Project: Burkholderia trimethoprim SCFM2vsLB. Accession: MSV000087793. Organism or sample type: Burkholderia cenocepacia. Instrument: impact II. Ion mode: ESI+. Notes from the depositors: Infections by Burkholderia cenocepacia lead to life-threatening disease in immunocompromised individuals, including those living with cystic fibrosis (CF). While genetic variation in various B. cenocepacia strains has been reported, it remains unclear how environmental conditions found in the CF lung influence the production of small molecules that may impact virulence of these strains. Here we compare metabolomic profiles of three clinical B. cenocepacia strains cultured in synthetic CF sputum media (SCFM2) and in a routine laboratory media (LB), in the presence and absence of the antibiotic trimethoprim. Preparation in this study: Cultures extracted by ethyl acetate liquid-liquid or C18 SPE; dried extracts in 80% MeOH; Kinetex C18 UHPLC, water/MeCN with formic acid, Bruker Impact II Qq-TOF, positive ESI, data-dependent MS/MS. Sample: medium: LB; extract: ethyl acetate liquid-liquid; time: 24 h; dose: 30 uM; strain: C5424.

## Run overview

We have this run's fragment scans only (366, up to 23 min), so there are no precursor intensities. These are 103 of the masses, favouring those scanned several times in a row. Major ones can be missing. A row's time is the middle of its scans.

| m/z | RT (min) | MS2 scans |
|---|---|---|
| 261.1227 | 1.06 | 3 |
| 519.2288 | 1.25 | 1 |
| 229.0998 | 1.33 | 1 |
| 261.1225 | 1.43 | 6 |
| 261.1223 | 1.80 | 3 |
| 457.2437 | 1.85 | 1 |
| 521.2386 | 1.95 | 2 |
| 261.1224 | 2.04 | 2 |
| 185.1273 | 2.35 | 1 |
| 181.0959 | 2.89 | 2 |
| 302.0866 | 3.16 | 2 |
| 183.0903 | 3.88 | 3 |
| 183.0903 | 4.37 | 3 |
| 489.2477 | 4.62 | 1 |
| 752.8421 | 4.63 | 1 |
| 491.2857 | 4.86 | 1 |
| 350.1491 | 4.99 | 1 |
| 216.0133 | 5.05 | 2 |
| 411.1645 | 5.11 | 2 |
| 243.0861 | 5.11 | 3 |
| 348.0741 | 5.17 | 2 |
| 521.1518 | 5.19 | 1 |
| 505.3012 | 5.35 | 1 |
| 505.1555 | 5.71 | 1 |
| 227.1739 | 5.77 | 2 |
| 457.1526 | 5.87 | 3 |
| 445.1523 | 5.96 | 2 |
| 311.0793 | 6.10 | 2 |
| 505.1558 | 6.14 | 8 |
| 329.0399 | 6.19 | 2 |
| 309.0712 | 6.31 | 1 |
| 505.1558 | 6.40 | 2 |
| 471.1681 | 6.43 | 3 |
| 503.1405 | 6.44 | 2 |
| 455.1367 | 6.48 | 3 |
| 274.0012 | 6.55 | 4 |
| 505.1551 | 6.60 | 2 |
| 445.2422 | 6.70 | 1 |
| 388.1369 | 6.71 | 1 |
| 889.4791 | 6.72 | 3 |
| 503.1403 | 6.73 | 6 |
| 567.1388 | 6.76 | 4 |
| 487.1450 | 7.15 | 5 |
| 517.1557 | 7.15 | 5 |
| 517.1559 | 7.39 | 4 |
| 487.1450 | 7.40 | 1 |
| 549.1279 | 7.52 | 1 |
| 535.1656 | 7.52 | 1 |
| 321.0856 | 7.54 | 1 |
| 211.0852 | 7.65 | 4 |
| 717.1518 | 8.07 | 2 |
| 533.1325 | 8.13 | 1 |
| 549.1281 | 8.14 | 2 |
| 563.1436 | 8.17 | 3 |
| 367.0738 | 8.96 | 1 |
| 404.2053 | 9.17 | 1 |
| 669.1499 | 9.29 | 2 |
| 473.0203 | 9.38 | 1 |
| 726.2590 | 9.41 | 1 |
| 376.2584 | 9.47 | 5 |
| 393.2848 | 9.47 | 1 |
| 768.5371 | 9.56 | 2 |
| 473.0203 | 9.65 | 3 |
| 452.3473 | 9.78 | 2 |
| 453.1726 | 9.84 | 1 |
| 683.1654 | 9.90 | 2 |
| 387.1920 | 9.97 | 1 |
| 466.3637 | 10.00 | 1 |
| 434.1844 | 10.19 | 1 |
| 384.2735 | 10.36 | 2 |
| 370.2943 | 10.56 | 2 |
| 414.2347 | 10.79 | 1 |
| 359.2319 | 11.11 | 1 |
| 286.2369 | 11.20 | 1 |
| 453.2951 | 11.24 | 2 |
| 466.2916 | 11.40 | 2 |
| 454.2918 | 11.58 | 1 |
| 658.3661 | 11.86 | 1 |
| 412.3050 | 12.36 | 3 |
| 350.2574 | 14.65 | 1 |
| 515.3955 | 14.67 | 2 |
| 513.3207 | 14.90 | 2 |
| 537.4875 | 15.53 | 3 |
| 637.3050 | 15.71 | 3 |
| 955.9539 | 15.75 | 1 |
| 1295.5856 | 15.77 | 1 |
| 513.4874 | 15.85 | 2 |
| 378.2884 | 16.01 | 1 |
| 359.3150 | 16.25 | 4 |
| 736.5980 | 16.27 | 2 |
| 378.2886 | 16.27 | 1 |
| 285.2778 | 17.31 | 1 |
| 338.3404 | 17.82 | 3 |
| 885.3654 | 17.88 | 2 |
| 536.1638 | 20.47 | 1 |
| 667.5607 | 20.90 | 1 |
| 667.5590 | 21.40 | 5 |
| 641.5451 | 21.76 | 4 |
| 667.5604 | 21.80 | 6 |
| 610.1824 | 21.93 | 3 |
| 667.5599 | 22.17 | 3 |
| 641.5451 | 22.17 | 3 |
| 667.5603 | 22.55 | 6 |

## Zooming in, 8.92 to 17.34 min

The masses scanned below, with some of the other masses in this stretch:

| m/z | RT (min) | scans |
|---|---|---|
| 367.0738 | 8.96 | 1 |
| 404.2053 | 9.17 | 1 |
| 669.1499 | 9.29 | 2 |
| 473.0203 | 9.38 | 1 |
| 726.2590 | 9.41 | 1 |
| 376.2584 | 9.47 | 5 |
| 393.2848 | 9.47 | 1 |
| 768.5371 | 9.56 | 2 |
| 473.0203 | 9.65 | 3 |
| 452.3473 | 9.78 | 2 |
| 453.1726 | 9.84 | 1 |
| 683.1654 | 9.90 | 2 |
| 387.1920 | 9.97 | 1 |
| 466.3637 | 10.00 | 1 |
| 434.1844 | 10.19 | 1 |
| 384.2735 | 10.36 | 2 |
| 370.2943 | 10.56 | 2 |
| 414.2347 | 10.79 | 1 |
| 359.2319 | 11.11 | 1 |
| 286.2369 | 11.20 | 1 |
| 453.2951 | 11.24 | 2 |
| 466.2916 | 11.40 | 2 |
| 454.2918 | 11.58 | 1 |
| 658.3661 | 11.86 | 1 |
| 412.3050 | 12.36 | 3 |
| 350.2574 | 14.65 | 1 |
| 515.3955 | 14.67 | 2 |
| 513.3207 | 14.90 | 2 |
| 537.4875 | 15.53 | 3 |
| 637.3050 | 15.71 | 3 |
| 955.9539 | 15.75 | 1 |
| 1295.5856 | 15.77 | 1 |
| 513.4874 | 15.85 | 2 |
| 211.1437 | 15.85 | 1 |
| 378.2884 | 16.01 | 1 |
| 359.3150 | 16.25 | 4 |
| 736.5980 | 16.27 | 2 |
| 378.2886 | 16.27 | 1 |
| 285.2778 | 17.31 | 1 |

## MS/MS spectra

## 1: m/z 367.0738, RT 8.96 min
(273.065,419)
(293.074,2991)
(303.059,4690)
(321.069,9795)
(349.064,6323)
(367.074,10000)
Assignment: C19H15N2O4S+; most likely C19H14N2O4S as [M+H]+. No structure assigned. Estimated probability 0.85.
Peak assignments:
  293.074 C17H13N2OS+ loss of C2H2O3
  303.059 C18H11N2OS+ loss of CH2O2 + H2O
  321.069 C18H13N2O2S+ loss of CH2O2
  349.064 C19H13N2O3S+ loss of H2O
  367.074 C19H15N2O4S+ precursor

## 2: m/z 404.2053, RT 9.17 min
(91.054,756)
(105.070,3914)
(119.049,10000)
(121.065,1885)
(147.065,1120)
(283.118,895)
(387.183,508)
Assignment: C22H30NO6+; most likely C22H26O6 as [M+NH4]+. No structure assigned. Estimated probability 0.97.
Peak assignments:
  91.054 C7H7+
  105.070 C8H9+
  119.049 C8H7O+
  121.065 C8H9O+
  147.065 C6H11O4+
  283.118 C14H19O6+
  387.183 C22H27O6+ loss of NH3
Chance of each structure for C22H26O6 [M+NH4]+:
  Cc1ccc(C2OC3COC(c4ccc(C)cc4)OC3C(C(O)CO)O2)cc1: 0.44
  Cc1ccc(C2OCC(C(O)C(O)C3COC(c4ccc(C)cc4)O3)O2)cc1: 0.07
  Cc1ccc(C2OCC(C3OC(c4ccc(C)cc4)OC3C(O)CO)O2)cc1: 0.04
  Cc1cccc(C2OC3COC(c4cccc(C)c4)OC3C(C(O)CO)O2)c1: 0.03
  something else: 0.42

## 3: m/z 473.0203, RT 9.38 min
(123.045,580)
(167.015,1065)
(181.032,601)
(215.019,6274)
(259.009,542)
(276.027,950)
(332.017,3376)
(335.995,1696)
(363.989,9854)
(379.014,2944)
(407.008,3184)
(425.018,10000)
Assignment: Probably not a sample metabolite as such: iron adduct ion, FeC14H20NO12Na+. Estimated probability 0.61.

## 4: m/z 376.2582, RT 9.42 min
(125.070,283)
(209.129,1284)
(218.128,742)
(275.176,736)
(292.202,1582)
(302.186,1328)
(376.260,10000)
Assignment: [M+H]+ of C21H33N3O3; best candidate, uncertain: CC(C)(C)C(=O)Nc1cc(NC(=O)C(C)(C)C)cc(NC(=O)C(C)(C)C)c1. Estimated probability 0.68. Class: Benzene and substituted derivatives.
Peak assignments:
  125.070 C6H9N2O+
  209.129 C11H17N2O2+
  218.128 C12H16N3O+
  275.176 C16H23N2O2+
  302.186 C17H24N3O2+ loss of C4H10O
  376.260 C21H34N3O3+ precursor
Chance of each structure for C21H33N3O3 [M+H]+:
  CC(C)(C)C(=O)Nc1cc(NC(=O)C(C)(C)C)cc(NC(=O)C(C)(C)C)c1: 0.68
  something else: 0.32

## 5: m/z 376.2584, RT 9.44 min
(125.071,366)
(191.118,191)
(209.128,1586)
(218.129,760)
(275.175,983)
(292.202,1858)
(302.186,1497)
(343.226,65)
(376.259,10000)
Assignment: [M+H]+ of C21H33N3O3; best candidate, uncertain: CC(C)(C)C(=O)Nc1cc(NC(=O)C(C)(C)C)cc(NC(=O)C(C)(C)C)c1. Estimated probability 0.69. Class: Benzene and substituted derivatives.
Peak assignments:
  125.071 C6H9N2O+
  191.118 C11H15N2O+
  209.128 C11H17N2O2+
  218.129 C12H16N3O+
  275.175 C16H23N2O2+
  302.186 C17H24N3O2+ loss of C4H10O
  376.259 C21H34N3O3+ precursor
Chance of each structure for C21H33N3O3 [M+H]+:
  CC(C)(C)C(=O)Nc1cc(NC(=O)C(C)(C)C)cc(NC(=O)C(C)(C)C)c1: 0.69
  something else: 0.31

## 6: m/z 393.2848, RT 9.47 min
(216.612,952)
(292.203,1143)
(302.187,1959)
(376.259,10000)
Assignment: Comes out with scan 4, and together they fit one molecule, C21H33N3O3, as [M+H]+ there and [M+NH4]+ here. [M+NH4]+ of C21H33N3O3; best candidate, uncertain: CC(C)(C)C(=O)Nc1cc(NC(=O)C(C)(C)C)cc(NC(=O)C(C)(C)C)c1. Estimated probability 0.65.
Peak assignments:
  292.203 C16H26N3O2+
  376.259 C21H34N3O3+ loss of NH3
Chance of each structure for C21H33N3O3 [M+NH4]+:
  CC(C)(C)C(=O)Nc1cc(NC(=O)C(C)(C)C)cc(NC(=O)C(C)(C)C)c1: 0.65
  something else: 0.35

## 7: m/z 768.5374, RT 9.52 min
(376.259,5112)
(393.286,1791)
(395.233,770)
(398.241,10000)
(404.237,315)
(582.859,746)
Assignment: Tentative composition C42H70N7O6+. This ion alone may not settle the call. Estimated probability 0.78.

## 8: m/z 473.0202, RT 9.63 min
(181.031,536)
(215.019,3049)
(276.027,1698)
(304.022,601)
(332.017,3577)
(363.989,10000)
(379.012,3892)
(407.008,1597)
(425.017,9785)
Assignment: Probably not a sample metabolite as such: iron adduct ion, FeC14H20NO12Na+. Estimated probability 0.61.

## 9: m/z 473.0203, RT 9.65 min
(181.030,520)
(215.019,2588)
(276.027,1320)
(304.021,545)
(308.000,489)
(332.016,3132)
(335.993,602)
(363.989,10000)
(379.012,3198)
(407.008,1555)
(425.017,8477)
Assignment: Probably not a sample metabolite as such: iron adduct ion, FeC14H20NO12Na+. Estimated probability 0.61.

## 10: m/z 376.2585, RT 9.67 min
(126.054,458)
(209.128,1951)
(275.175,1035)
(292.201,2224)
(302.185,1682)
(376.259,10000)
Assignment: [M+H]+ of C21H33N3O3; best candidate, uncertain: CC(C)(C)C(=O)Nc1cc(NC(=O)C(C)(C)C)cc(NC(=O)C(C)(C)C)c1. Estimated probability 0.66.
Peak assignments:
  126.054 C6H8NO2+
  209.128 C11H17N2O2+
  275.175 C16H23N2O2+
  292.201 C16H26N3O2+ loss of C5H8O
  302.185 C17H24N3O2+ loss of C4H10O
  376.259 C21H34N3O3+ precursor
Chance of each structure for C21H33N3O3 [M+H]+:
  CC(C)(C)C(=O)Nc1cc(NC(=O)C(C)(C)C)cc(NC(=O)C(C)(C)C)c1: 0.66
  something else: 0.34

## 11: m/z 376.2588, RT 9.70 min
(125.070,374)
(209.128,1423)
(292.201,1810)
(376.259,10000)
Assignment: [M+H]+ of C21H33N3O3, probably CC(C)(C)C(=O)Nc1cc(NC(=O)C(C)(C)C)cc(NC(=O)C(C)(C)C)c1. Estimated probability 0.70. Class: Benzene and substituted derivatives.
Peak assignments:
  125.070 C6H9N2O+
  209.128 C11H17N2O2+
  376.259 C21H34N3O3+ precursor
Chance of each structure for C21H33N3O3 [M+H]+:
  CC(C)(C)C(=O)Nc1cc(NC(=O)C(C)(C)C)cc(NC(=O)C(C)(C)C)c1: 0.70
  something else: 0.30

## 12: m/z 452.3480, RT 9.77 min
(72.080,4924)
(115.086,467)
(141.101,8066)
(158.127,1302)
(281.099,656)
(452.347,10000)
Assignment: By mass alone: 115.086 C5H11N2O+, 72.080 C4H10N+. Formula candidates: C25H46N3O4+ 0.20.

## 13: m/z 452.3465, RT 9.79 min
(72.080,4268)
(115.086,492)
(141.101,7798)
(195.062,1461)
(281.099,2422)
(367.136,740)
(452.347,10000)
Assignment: By mass alone: 115.086 C5H11N2O+, 72.080 C4H10N+.

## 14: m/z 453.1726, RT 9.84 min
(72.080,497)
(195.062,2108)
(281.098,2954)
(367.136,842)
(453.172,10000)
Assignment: [M+Na]+ of C20H30O10; best candidate, uncertain: CC1CC(=O)OC(C)CC(=O)OC(C)CC(=O)OC(C)CC(=O)OC(C)CC(=O)O1. Estimated probability 0.51. Class: Carboxylic acids and derivatives.
Peak assignments:
  195.062 C8H12NaO4+
  453.172 C20H30NaO10+ precursor
Chance of each structure for C20H30O10 [M+Na]+:
  CC1CC(=O)OC(C)CC(=O)OC(C)CC(=O)OC(C)CC(=O)OC(C)CC(=O)O1: 0.51
  CCC1OC(=O)C(CC)OC(=O)C(CC)OC(=O)C(CC)OC(=O)C(CC)OC1=O: 0.04
  something else: 0.45

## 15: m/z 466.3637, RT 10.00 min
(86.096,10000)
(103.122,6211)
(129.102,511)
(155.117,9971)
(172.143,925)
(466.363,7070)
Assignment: By mass alone: 103.122 C5H15N2+, 86.096 C5H12N+. Commonly read as 86.096 (leucine or isoleucine immonium), though other structures fit. Formula candidates: C26H48N3O4+ 0.23.

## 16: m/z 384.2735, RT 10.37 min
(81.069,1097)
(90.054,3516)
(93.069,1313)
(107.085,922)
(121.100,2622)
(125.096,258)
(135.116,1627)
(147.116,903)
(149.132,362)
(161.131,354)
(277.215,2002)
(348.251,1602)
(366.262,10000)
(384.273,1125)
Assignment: C21H38NO5+; most likely C21H37NO5 as [M+H]+. No structure assigned. Estimated probability 0.87.
Peak assignments:
  81.069 C6H9+
  90.054 C3H8NO2+
  93.069 C7H9+
  107.085 C8H11+
  121.100 C9H13+
  135.116 C10H15+
  147.116 C11H15+
  277.215 C18H29O2+
  348.251 C21H34NO3+ loss of 2 H2O
  366.262 C21H36NO4+ loss of H2O
  384.273 C21H38NO5+ precursor

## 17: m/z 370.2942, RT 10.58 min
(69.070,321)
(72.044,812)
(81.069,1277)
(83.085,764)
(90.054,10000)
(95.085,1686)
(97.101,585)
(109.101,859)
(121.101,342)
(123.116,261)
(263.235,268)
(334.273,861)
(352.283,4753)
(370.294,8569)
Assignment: The ion is C21H40NO4+. Estimated probability 1.00.
Peak assignments:
  72.044 C3H6NO+
  81.069 C6H9+
  83.085 C6H11+
  90.054 C3H8NO2+
  95.085 C7H11+
  97.101 C7H13+
  109.101 C8H13+
  334.273 C21H36NO2+ loss of 2 H2O
  352.283 C21H38NO3+ loss of H2O
  370.294 C21H40NO4+ precursor

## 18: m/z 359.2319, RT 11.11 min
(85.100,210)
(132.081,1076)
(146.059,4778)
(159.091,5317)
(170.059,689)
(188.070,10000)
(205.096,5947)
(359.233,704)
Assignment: [M+H]+ of C10:0 N-Acyl Tryptophan (C21H30N2O3); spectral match. CCCCCCCCCC(=O)NC(Cc1c[nH]c2ccccc12)C(=O)O A positional isomer or stereoisomer could give the same spectrum.
Peak assignments:
  85.100 C6H13+ from *CCCCCC
  132.081 C9H10N+ from *Cc1c[nH]c2ccccc12
  146.059 C9H8NO+
  159.091 C10H11N2+ tryptophan immonium
  170.059 C11H8NO+
  188.070 C11H10NO2+ from *C(Cc1c[nH]c2ccccc12)C(=O)O
  205.096 C11H13N2O2+ from *NC(Cc1c[nH]c2ccccc12)C(=O)O
  359.233 C21H31N2O3+ precursor

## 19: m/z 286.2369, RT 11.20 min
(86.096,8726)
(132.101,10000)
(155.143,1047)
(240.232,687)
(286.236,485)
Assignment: Tentatively 2-(decanoylamino)hexanoic acid, CCCCCCCCCC(=O)NC(CCCC)C(=O)O or a related isomer (C16H31NO3, [M+H]+). Estimated probability 0.51. Class: Carboxylic acids and derivatives.
Peak assignments:
  86.096 C5H12N+
  132.101 C6H14NO2+
  155.143 C10H19O+
  240.232 C15H30NO+ loss of CH2O2
  286.236 C16H32NO3+ precursor

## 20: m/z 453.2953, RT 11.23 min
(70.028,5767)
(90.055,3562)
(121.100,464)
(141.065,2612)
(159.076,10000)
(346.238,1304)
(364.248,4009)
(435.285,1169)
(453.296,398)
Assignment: The ion is C24H41N2O6+. Estimated probability 0.94. Class: Carboxylic acids and derivatives.
Peak assignments:
  70.028 C3H4NO+
  90.055 C3H8NO2+
  121.100 C9H13+
  141.065 C6H9N2O2+
  159.076 C6H11N2O3+
  346.238 C21H32NO3+
  364.248 C21H34NO4+ loss of C3H7NO2
  435.285 C24H39N2O5+ loss of H2O
  453.296 C24H41N2O6+ precursor

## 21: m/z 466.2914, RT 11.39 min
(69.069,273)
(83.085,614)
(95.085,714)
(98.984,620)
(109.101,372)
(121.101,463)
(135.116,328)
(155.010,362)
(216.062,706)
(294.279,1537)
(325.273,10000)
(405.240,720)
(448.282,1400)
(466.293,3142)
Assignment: [M+H]+ of LPE 17:1, C22H44NO7P (rule-based lipid annotation).
Peak assignments:
  83.085 C6H11+
  95.085 C7H11+
  98.984 H4O4P+
  121.101 C9H13+
  294.279 C19H36NO+
  325.273 C20H37O3+
  405.240 C20H38O6P+ loss of C2H7NO
  448.282 C22H43NO6P+ loss of H2O
  466.293 C22H45NO7P+ precursor

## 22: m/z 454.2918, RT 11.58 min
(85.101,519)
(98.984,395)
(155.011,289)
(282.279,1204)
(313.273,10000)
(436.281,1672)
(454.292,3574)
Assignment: lysophosphatidylethanolamine; LPE 16:0; C21H44NO7P; [M+H]+.
Peak assignments:
  85.101 C6H13+
  282.279 C18H36NO+
  313.273 C19H37O3+
  436.281 C21H43NO6P+ loss of H2O
  454.292 C21H45NO7P+ precursor

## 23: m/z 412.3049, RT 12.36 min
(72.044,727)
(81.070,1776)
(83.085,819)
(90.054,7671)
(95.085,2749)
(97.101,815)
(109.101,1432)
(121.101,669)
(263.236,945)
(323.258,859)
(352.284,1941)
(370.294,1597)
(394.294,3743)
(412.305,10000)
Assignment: The ion is C23H42NO5+. Estimated probability 0.99. Class: Carboxylic acids and derivatives.
Peak assignments:
  72.044 C3H6NO+
  81.070 C6H9+
  83.085 C6H11+
  90.054 C3H8NO2+
  95.085 C7H11+
  97.101 C7H13+
  109.101 C8H13+
  121.101 C9H13+
  263.236 C18H31O+
  323.258 C20H35O3+ loss of C3H7NO2
  352.284 C21H38NO3+ loss of C2H4O2
  370.294 C21H40NO4+ loss of C2H2O
  394.294 C23H40NO4+ loss of H2O
  412.305 C23H42NO5+ precursor

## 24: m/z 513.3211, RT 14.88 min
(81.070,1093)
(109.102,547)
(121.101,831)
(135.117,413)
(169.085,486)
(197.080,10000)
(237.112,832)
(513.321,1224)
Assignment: By mass alone: 109.102 C8H13+, 81.070 C6H9+. Formula candidates: C31H45O6+ 0.27.

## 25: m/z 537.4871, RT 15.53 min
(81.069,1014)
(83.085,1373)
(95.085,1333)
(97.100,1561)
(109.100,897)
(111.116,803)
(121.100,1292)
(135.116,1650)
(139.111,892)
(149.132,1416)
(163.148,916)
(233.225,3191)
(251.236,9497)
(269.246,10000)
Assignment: The ion is C34H65O4+. Estimated probability 1.00. Class: Fatty Acyls.
Peak assignments:
  81.069 C6H9+
  83.085 C6H11+
  95.085 C7H11+
  97.100 C7H13+
  109.100 C8H13+
  111.116 C8H15+
  121.100 C9H13+
  135.116 C10H15+
  139.111 C9H15O+
  149.132 C11H17+
  163.148 C12H19+
  233.225 C17H29+
  251.236 C17H31O+
  269.246 C17H33O2+

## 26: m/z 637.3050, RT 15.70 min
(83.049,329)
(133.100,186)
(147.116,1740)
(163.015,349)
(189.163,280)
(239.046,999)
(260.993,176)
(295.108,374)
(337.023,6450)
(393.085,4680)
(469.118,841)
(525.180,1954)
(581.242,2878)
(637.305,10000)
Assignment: [M+H]+ of C33H50O8P2; best candidate, uncertain: CC(C)(C)c1ccc(OP2(=O)OCC3(CO2)COP(=O)(Oc2ccc(C(C)(C)C)cc2C(C)(C)C)OC3)c(C(C)(C)C)c1. A better scan would help confirm this. Estimated probability 0.60.
Peak assignments:
  83.049 C5H7O+
  147.116 C11H15+
  163.015 C5H8O4P+
  189.163 C14H21+
  393.085 C15H23O8P2+
  469.118 C21H27O8P2+
  525.180 C25H35O8P2+
  581.242 C29H43O8P2+ loss of C4H8
  637.305 C33H51O8P2+ precursor
Chance of each structure for C33H50O8P2 [M+H]+:
  CC(C)(C)c1ccc(OP2(=O)OCC3(CO2)COP(=O)(Oc2ccc(C(C)(C)C)cc2C(C)(C)C)OC3)c(C(C)(C)C)c1: 0.60
  something else: 0.40

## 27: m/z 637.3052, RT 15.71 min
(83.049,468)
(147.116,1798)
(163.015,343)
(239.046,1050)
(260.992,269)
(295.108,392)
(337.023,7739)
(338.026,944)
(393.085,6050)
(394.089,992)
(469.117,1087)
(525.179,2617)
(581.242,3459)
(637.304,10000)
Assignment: [M+H]+ of C33H50O8P2; best candidate, uncertain: CC(C)(C)c1ccc(OP2(=O)OCC3(CO2)COP(=O)(Oc2ccc(C(C)(C)C)cc2C(C)(C)C)OC3)c(C(C)(C)C)c1. A better scan would help confirm this. Estimated probability 0.58.
Peak assignments:
  83.049 C5H7O+
  147.116 C11H15+
  163.015 C5H8O4P+
  393.085 C15H23O8P2+
  469.117 C21H27O8P2+
  525.179 C25H35O8P2+
  581.242 C29H43O8P2+ loss of C4H8
  637.304 C33H51O8P2+ precursor
Chance of each structure for C33H50O8P2 [M+H]+:
  CC(C)(C)c1ccc(OP2(=O)OCC3(CO2)COP(=O)(Oc2ccc(C(C)(C)C)cc2C(C)(C)C)OC3)c(C(C)(C)C)c1: 0.58
  something else: 0.42

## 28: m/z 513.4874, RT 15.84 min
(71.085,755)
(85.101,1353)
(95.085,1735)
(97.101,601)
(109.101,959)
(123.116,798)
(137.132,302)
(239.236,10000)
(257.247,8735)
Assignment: The ion is C32H65O4+. Estimated probability 1.00. Class: Fatty Acyls.
Peak assignments:
  71.085 C5H11+
  85.101 C6H13+
  95.085 C7H11+
  97.101 C7H13+
  109.101 C8H13+
  123.116 C9H15+
  239.236 C16H31O+
  257.247 C16H33O2+

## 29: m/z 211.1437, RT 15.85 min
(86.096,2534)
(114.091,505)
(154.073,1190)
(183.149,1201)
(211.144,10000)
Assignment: C11H19N2O2+; most likely C11H18N2O2 as [M+H]+. No structure assigned. Estimated probability 0.94. Class: Carboxylic acids and derivatives.
Peak assignments:
  86.096 C5H12N+
  114.091 C6H12NO+ loss of C5H7NO
  183.149 C10H19N2O+ loss of CO
  211.144 C11H19N2O2+ precursor
Chance of each structure for C11H18N2O2 [M+H]+:
  Cyclo(proline-leucine), CC(C)CC1NC(=O)C2CCCN2C1=O: 0.44
  CCCCC1NC(=O)C2CCCN2C1=O: 0.16
  something else: 0.40

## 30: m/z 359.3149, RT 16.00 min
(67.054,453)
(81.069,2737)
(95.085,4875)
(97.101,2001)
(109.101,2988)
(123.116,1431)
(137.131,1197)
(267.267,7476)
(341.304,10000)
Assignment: Probably MG 18:0, C21H42O4, as [M+H]+. Estimated probability 0.73.
Peak assignments:
  67.054 C5H7+
  81.069 C6H9+
  95.085 C7H11+
  97.101 C7H13+
  109.101 C8H13+
  123.116 C9H15+
  137.131 C10H17+
  267.267 C18H35O+ loss of C3H8O3
  341.304 C21H41O3+ loss of H2O

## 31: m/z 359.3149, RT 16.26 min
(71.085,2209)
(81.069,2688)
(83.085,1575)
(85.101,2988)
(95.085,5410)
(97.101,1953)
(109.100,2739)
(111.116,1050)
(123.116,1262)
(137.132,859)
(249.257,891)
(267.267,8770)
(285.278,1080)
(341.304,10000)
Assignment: Tentative: MG 18:0 (C21H42O4, [M+H]+). Class: monoacylglycerol.
Peak assignments:
  71.085 C5H11+
  81.069 C6H9+
  83.085 C6H11+
  85.101 C6H13+
  95.085 C7H11+
  97.101 C7H13+
  109.100 C8H13+
  111.116 C8H15+
  123.116 C9H15+
  137.132 C10H17+
  249.257 C18H33+
  267.267 C18H35O+ loss of C3H8O3
  285.278 C18H37O2+ loss of C3H6O2
  341.304 C21H41O3+ loss of H2O

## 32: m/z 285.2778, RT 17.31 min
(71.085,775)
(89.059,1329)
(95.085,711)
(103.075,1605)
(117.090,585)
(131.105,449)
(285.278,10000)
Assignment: C18H37O2+; most likely C18H36O2 as [M+H]+. No structure assigned. Estimated probability 0.99. Class: Fatty Acyls.
Peak assignments:
  71.085 C5H11+
  95.085 C7H11+
  103.075 C5H11O2+
  117.090 C6H13O2+
  131.105 C7H15O2+
  285.278 C18H37O2+ precursor

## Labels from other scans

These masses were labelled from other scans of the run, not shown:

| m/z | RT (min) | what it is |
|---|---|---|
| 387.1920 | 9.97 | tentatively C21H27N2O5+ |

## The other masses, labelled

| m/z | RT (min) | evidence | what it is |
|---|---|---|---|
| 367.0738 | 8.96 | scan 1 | probably C19H14N2O4S [M+H]+ |
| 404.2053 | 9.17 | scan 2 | probably C22H26O6 [M+NH4]+ |
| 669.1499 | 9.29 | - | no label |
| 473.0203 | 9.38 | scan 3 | probably an iron adduct ion |
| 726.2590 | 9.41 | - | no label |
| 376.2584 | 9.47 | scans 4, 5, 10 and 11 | likely CC(C)(C)C(=O)Nc1cc(NC(=O)C(C)(C)C)cc(NC(=O)C(C)(C)C)c1, C21H33N3O3 [M+H]+, usually a lab contaminant |
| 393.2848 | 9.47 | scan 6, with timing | probably [M+NH4]+ of the molecule that gives 376.2584 (C21H33N3O3), usually a lab contaminant |
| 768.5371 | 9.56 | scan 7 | tentatively C42H70N7O6+ |
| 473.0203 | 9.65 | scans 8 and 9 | probably an iron adduct ion |
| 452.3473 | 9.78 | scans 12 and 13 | no label |
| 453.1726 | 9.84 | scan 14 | tentatively CC1CC(=O)OC(C)CC(=O)OC(C)CC(=O)OC(C)CC(=O)OC(C)CC(=O)O1, C20H30O10 [M+Na]+, usually a lab contaminant |
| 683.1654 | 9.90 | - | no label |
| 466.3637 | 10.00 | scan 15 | no label |
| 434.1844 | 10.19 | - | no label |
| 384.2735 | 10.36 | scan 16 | probably C21H37NO5 [M+H]+ |
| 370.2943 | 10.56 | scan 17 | C21H40NO4+ |
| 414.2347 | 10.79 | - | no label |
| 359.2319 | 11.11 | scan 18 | putatively C10:0 N-Acyl Tryptophan, C21H30N2O3 [M+H]+ |
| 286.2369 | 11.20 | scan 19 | tentatively 2-(decanoylamino)hexanoic acid or an isomer, C16H31NO3 [M+H]+ |
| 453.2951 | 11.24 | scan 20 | C24H41N2O6+ |
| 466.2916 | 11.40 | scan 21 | LPE 17:1, C22H44NO7P [M+H]+ |
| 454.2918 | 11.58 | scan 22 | LPE 16:0, C21H44NO7P [M+H]+ |
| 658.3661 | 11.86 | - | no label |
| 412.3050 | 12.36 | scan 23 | C23H42NO5+ |
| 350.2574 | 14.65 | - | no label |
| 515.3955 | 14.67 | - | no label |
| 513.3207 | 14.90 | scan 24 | no label |
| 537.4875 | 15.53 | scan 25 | C34H65O4+ |
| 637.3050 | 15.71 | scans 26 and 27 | tentatively CC(C)(C)c1ccc(OP2(=O)OCC3(CO2)COP(=O)(Oc2ccc(C(C)(C)C)cc2C(C)(C)C)OC3)c(C(C)(C)C)c1, C33H50O8P2 [M+H]+, usually a lab contaminant |
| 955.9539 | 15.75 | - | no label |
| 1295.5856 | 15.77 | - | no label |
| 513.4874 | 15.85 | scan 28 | C32H65O4+ |
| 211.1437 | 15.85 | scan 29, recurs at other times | probably C11H18N2O2 [M+H]+ (perhaps background, or a peak's tail) |
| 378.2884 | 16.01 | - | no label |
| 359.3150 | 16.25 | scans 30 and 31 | likely MG 18:0, C21H42O4 [M+H]+ |
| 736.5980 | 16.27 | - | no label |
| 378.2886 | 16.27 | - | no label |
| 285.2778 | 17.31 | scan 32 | probably C18H36O2 [M+H]+ |

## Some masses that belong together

- At 9.47 min, 2 masses probably come from one molecule, likely CC(C)(C)C(=O)Nc1cc(NC(=O)C(C)(C)C)cc(NC(=O)C(C)(C)C)c1 (C21H33N3O3), usually a lab contaminant: 376.2584 [M+H]+ and 393.2848 [M+NH4]+.